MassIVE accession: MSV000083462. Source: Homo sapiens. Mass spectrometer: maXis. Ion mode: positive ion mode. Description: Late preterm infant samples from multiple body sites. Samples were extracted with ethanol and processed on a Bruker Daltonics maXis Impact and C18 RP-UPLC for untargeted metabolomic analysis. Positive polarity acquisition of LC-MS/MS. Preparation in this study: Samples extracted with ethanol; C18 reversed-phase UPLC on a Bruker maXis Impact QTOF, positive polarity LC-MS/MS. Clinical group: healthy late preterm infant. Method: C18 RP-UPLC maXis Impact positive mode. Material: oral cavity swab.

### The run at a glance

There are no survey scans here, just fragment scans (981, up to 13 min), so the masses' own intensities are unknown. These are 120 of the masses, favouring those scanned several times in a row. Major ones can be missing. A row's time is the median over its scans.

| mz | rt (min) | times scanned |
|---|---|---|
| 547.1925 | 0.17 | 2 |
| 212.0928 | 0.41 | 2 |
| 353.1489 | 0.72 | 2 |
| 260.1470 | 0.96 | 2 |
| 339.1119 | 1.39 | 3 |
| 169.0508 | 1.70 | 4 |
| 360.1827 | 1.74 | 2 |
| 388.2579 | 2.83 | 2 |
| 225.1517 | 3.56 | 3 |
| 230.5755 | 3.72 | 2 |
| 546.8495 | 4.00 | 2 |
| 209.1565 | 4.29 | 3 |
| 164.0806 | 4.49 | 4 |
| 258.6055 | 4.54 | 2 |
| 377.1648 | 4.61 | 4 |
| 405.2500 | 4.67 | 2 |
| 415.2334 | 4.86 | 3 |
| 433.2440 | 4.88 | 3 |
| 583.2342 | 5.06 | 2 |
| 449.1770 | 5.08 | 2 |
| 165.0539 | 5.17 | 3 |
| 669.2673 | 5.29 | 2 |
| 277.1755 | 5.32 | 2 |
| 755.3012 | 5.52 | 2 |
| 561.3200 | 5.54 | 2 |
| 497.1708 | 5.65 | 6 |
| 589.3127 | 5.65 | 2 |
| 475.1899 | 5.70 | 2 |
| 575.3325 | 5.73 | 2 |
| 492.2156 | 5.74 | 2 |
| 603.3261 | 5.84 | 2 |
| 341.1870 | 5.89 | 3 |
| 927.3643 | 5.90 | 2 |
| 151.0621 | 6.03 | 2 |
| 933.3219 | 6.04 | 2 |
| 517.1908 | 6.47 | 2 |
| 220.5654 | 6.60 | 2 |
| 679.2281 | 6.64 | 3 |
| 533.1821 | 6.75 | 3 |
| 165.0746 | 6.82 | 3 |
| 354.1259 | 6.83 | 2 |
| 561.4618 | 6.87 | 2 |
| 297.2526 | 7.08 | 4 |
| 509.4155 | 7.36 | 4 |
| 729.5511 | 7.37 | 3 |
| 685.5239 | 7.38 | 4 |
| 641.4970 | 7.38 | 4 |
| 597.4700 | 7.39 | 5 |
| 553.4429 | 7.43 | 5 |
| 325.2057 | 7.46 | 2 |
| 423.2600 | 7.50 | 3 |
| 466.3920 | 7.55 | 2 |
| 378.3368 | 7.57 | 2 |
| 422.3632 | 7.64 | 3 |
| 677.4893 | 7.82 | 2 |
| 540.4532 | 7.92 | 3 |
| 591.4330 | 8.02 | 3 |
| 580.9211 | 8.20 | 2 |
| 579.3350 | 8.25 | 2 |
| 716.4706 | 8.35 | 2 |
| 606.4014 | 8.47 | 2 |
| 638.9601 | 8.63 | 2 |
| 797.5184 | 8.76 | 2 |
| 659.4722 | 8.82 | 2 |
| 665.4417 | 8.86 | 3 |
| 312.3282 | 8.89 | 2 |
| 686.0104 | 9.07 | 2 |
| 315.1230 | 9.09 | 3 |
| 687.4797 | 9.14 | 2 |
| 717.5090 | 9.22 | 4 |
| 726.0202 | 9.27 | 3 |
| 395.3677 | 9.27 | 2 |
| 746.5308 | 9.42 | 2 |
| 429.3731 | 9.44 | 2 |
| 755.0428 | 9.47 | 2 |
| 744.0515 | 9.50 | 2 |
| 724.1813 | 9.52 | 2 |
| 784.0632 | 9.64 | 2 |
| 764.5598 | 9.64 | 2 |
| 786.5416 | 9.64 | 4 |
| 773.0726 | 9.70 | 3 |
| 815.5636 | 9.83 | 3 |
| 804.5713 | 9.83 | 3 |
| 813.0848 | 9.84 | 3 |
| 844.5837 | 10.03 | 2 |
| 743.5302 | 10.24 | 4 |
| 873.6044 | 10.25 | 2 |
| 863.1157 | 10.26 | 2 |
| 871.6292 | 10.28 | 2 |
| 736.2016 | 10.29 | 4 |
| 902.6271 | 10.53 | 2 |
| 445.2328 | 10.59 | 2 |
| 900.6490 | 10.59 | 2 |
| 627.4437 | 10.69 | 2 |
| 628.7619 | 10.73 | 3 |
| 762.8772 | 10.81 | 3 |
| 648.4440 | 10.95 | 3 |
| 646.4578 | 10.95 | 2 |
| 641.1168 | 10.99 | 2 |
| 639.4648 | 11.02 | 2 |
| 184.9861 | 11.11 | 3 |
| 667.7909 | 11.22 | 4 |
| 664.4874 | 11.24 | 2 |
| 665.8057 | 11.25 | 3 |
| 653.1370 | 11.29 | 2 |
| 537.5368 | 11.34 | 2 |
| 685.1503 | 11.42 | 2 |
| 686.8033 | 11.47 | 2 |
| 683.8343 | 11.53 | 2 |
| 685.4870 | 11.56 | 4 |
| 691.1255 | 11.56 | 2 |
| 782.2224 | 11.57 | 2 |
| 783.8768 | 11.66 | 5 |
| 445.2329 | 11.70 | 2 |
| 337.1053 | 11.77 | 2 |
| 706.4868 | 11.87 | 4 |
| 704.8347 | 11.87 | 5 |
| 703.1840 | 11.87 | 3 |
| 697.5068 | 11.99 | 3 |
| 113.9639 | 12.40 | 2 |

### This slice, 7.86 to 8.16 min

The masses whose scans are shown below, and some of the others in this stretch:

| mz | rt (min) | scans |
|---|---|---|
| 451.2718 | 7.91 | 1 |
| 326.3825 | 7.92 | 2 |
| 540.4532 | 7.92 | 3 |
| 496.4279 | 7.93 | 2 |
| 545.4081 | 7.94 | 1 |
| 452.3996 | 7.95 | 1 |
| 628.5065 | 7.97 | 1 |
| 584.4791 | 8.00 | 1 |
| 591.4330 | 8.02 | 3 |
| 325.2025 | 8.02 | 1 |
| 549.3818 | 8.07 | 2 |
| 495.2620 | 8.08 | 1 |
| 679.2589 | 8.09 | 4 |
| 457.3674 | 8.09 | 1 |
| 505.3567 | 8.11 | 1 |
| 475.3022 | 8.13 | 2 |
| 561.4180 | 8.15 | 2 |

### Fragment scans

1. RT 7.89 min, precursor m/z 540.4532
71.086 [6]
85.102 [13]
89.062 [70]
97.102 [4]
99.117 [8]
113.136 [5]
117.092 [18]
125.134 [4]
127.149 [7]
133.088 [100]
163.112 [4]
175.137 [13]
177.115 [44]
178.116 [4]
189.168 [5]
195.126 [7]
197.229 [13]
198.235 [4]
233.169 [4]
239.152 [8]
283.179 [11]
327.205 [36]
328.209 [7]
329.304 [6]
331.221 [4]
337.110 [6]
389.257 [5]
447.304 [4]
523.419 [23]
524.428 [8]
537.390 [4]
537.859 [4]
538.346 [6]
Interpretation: Tentative composition C28H62NO8+. A better scan would help confirm this.
Fragment ions:
71.086 C5H11+
85.102 C6H13+
99.117 C7H15+
117.092 C6H13O2+
125.134 C9H17+
127.149 C9H19+
327.205 C14H31O8+
523.419 C28H59O8+ (NH3 lost)

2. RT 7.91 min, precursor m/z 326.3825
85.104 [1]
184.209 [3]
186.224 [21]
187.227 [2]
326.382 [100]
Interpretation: Composition C22H48N+; not identified further. A better scan would help confirm this.

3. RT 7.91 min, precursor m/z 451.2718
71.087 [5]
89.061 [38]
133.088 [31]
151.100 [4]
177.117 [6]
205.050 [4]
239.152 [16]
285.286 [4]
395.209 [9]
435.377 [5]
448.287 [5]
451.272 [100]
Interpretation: Tentative composition C23H40NaO7+. This ion alone may not settle the call.
Fragment ions:
71.087 C5H11+
89.061 C4H9O2+
133.088 C6H13O3+
205.050 C11H9O4+
239.152 C10H23O6+
395.209 C19H32NaO7+ (C4H8 lost)
451.272 C23H40NaO7+ (precursor)

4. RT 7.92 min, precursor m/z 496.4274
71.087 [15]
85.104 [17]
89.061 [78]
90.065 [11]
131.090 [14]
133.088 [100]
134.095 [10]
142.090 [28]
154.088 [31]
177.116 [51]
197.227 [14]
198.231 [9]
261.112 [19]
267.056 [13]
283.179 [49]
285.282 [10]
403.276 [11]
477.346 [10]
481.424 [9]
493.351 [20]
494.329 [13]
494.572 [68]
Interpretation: Tentative composition C26H58NO7+. A better scan would help confirm this.
Fragment ions:
71.087 C5H11+
154.088 C8H12NO2+
197.227 C14H29+

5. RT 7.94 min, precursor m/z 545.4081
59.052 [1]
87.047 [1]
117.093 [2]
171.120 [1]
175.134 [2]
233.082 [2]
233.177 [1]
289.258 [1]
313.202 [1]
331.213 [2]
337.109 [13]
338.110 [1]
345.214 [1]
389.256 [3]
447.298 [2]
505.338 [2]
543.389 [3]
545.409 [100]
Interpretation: Tentative composition C28H58NaO8+. This ion alone may not settle the call.

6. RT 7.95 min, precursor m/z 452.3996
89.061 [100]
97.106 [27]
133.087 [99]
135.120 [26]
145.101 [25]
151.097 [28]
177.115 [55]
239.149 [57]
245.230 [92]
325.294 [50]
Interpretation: Ion C24H54NO6+, likely [M+NH4]+ of C24H50O6; structure open. A better scan would help confirm this.
Structure candidates for C24H50O6 [M+NH4]+, most likely first:
CCCCCCCCCCCCCCOCCOCCOCCOCCOCCO 44%
none of these 56%
Fragment ions:
145.101 C11H13+
151.097 C6H15O4+
239.149 C10H23O6+

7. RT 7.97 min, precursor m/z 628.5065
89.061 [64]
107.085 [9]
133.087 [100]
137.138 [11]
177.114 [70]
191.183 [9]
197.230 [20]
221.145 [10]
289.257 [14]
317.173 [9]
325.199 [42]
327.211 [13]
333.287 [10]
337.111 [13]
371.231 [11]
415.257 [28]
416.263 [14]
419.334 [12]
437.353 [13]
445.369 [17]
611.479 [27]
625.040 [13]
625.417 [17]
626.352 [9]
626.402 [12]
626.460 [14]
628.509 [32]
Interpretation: Tentative composition C32H70NO10+. A better scan would help confirm this.
Structure candidates for C32H66O10 [M+NH4]+, most likely first:
CCCCCCCCCCCCCCOCCOCCOCCOCCOCCOCCOCCOCCOCCO 30%
CCCCCCCCOCCOCCOCCOCCOCCOCCOCCOCCOCCOCCCCCC 4%
CCCCCCCOCCOCCOCCOCCOCCOCCOCCOCCOCCOCCCCCCC 3%
none of these 63%
Fragment ions:
89.061 C4H9O2+
107.085 C8H11+
133.087 C6H13O3+
177.114 C8H17O4+
371.231 C16H35O9+
415.257 C18H39O10+
437.353 C23H49O7+
611.479 C32H67O10+ (NH3 lost)

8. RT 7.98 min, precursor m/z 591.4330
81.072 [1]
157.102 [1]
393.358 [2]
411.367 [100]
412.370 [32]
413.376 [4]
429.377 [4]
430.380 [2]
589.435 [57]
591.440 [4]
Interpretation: Tentative composition C35H59O7+. A better scan would help confirm this.
Structure candidates for C35H58O7 [M+H]+, most likely first:
CCC(CCC(C)C1CCC2C3C(=O)C=C4CC(OC5OC(CO)C(O)C(O)C5O)CCC4(C)C3CCC12C)C(C)C 18%
none of these 82%
Fragment ions:
411.367 C29H47O+
429.377 C29H49O2+

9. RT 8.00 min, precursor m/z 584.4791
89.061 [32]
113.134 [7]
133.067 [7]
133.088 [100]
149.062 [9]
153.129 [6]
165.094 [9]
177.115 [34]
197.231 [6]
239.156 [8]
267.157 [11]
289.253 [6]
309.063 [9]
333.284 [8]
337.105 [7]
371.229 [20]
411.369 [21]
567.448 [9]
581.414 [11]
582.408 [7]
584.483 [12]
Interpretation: Tentative composition C30H66NO9+. A better scan would help confirm this.
Fragment ions:
89.061 C4H9O2+
113.134 C8H17+
133.067 C9H9O+
133.088 C6H13O3+
149.062 C9H9O2+
153.129 C10H17O+
267.157 C15H23O4+
289.253 C20H33O+
371.229 C16H35O9+
567.448 C30H63O9+ (NH3 lost)

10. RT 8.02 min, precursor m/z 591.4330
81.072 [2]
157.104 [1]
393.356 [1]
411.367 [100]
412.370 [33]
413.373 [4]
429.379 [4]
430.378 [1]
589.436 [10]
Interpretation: Tentative composition C35H59O7+. A better scan would help confirm this.
Structure candidates for C35H58O7 [M+H]+, most likely first:
CCC(CCC(C)C1CCC2C3C(=O)C=C4CC(OC5OC(CO)C(O)C(O)C5O)CCC4(C)C3CCC12C)C(C)C 30%
none of these 70%
Fragment ions:
411.367 C29H47O+
429.379 C29H49O2+

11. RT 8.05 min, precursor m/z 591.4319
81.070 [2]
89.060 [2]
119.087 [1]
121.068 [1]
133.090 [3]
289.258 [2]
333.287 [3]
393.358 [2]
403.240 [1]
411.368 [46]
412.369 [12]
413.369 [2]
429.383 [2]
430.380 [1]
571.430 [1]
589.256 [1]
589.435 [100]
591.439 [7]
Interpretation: Tentative composition C35H59O7+. A better scan would help confirm this. Much of the strong signal is not assigned to this ion.

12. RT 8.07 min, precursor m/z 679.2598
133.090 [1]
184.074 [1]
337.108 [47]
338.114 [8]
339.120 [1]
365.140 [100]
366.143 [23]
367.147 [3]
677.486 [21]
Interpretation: Tentative formulas, best first: C33H43O15+, score 0.39. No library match.

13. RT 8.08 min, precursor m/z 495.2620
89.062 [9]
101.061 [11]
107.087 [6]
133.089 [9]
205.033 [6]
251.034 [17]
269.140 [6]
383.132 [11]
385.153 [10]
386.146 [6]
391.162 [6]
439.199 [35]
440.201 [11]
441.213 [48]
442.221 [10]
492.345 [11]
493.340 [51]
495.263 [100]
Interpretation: Tentative composition C30H40O4P+. A better scan would help confirm this.

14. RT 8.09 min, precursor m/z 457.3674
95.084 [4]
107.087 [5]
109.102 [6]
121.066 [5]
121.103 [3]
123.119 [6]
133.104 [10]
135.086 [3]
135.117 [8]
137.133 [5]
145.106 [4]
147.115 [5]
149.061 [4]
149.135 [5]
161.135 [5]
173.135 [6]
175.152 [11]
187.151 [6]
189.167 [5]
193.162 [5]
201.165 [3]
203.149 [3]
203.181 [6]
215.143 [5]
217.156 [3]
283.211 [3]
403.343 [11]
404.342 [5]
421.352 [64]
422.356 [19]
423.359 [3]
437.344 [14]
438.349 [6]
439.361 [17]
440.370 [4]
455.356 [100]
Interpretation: Small ions: 109.102 C8H13+, 107.087 C8H11+. No formula scored well. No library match.

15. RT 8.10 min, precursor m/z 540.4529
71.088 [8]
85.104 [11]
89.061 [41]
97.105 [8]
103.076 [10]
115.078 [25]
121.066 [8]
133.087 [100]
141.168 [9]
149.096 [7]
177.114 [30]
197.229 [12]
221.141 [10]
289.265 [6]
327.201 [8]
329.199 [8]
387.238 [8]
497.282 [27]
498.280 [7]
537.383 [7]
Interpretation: Tentatively CCCCCCCCCCCCCCOCCOCCOCCOCCOCCOCCOCCO or a related isomer (C28H58O8, [M+NH4]+). A better scan would help confirm this.
Fragment ions:
103.076 C5H11O2+
121.066 C8H9O+
149.096 C10H13O+
327.201 C14H31O8+

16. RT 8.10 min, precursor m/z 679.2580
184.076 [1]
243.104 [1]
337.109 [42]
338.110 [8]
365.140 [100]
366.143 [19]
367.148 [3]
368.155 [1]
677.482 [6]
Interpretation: Tentative formulas, best first: C33H43O15+, score 0.30. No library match.

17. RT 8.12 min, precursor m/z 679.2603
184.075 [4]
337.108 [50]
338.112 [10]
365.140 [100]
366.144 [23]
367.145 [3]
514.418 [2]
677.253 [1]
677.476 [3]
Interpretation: Tentative formulas, best first: C33H43O15+, score 0.39. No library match.

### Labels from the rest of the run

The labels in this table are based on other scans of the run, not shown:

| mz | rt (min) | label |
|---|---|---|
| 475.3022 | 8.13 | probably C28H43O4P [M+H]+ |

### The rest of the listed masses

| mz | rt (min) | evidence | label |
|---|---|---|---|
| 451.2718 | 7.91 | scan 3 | tentatively C23H40NaO7+ |
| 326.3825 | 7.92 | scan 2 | probably C22H48N+ |
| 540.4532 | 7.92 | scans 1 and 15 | tentatively CCCCCCCCCCCCCCOCCOCCOCCOCCOCCOCCOCCO or an isomer, C28H58O8 [M+NH4]+, usually a lab contaminant |
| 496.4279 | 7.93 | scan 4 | tentatively C26H58NO7+, in a PEG-type series, so probably a contaminant |
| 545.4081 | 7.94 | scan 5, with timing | probably [M+Na]+ of the molecule that gives 540.4532 (tentatively CCCCCCCCCCCCCCOCCOCCOCCOCCOCCOCCOCCO or an isomer), usually a lab contaminant |
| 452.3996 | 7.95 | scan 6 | probably C24H50O6 [M+NH4]+, in a PEG-type series, so probably a contaminant |
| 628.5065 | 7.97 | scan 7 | tentatively C32H70NO10+, in a PEG-type series, so probably a contaminant |
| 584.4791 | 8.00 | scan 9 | tentatively C30H66NO9+, in a PEG-type series, so probably a contaminant |
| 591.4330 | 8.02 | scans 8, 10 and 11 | tentatively C35H59O7+ |
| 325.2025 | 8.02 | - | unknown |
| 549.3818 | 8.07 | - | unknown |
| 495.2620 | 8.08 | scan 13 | tentatively C30H40O4P+ |
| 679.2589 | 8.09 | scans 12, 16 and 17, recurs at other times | unknown (perhaps background, or a peak's tail) |
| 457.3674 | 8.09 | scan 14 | unknown |
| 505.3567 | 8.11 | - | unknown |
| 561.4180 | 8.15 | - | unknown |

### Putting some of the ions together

- At 7.92 min, 2 masses probably come from one molecule, tentatively CCCCCCCCCCCCCCOCCOCCOCCOCCOCCOCCOCCO or an isomer (C28H58O8), usually a lab contaminant: 540.4532 [M+NH4]+ and 545.4081 [M+Na]+.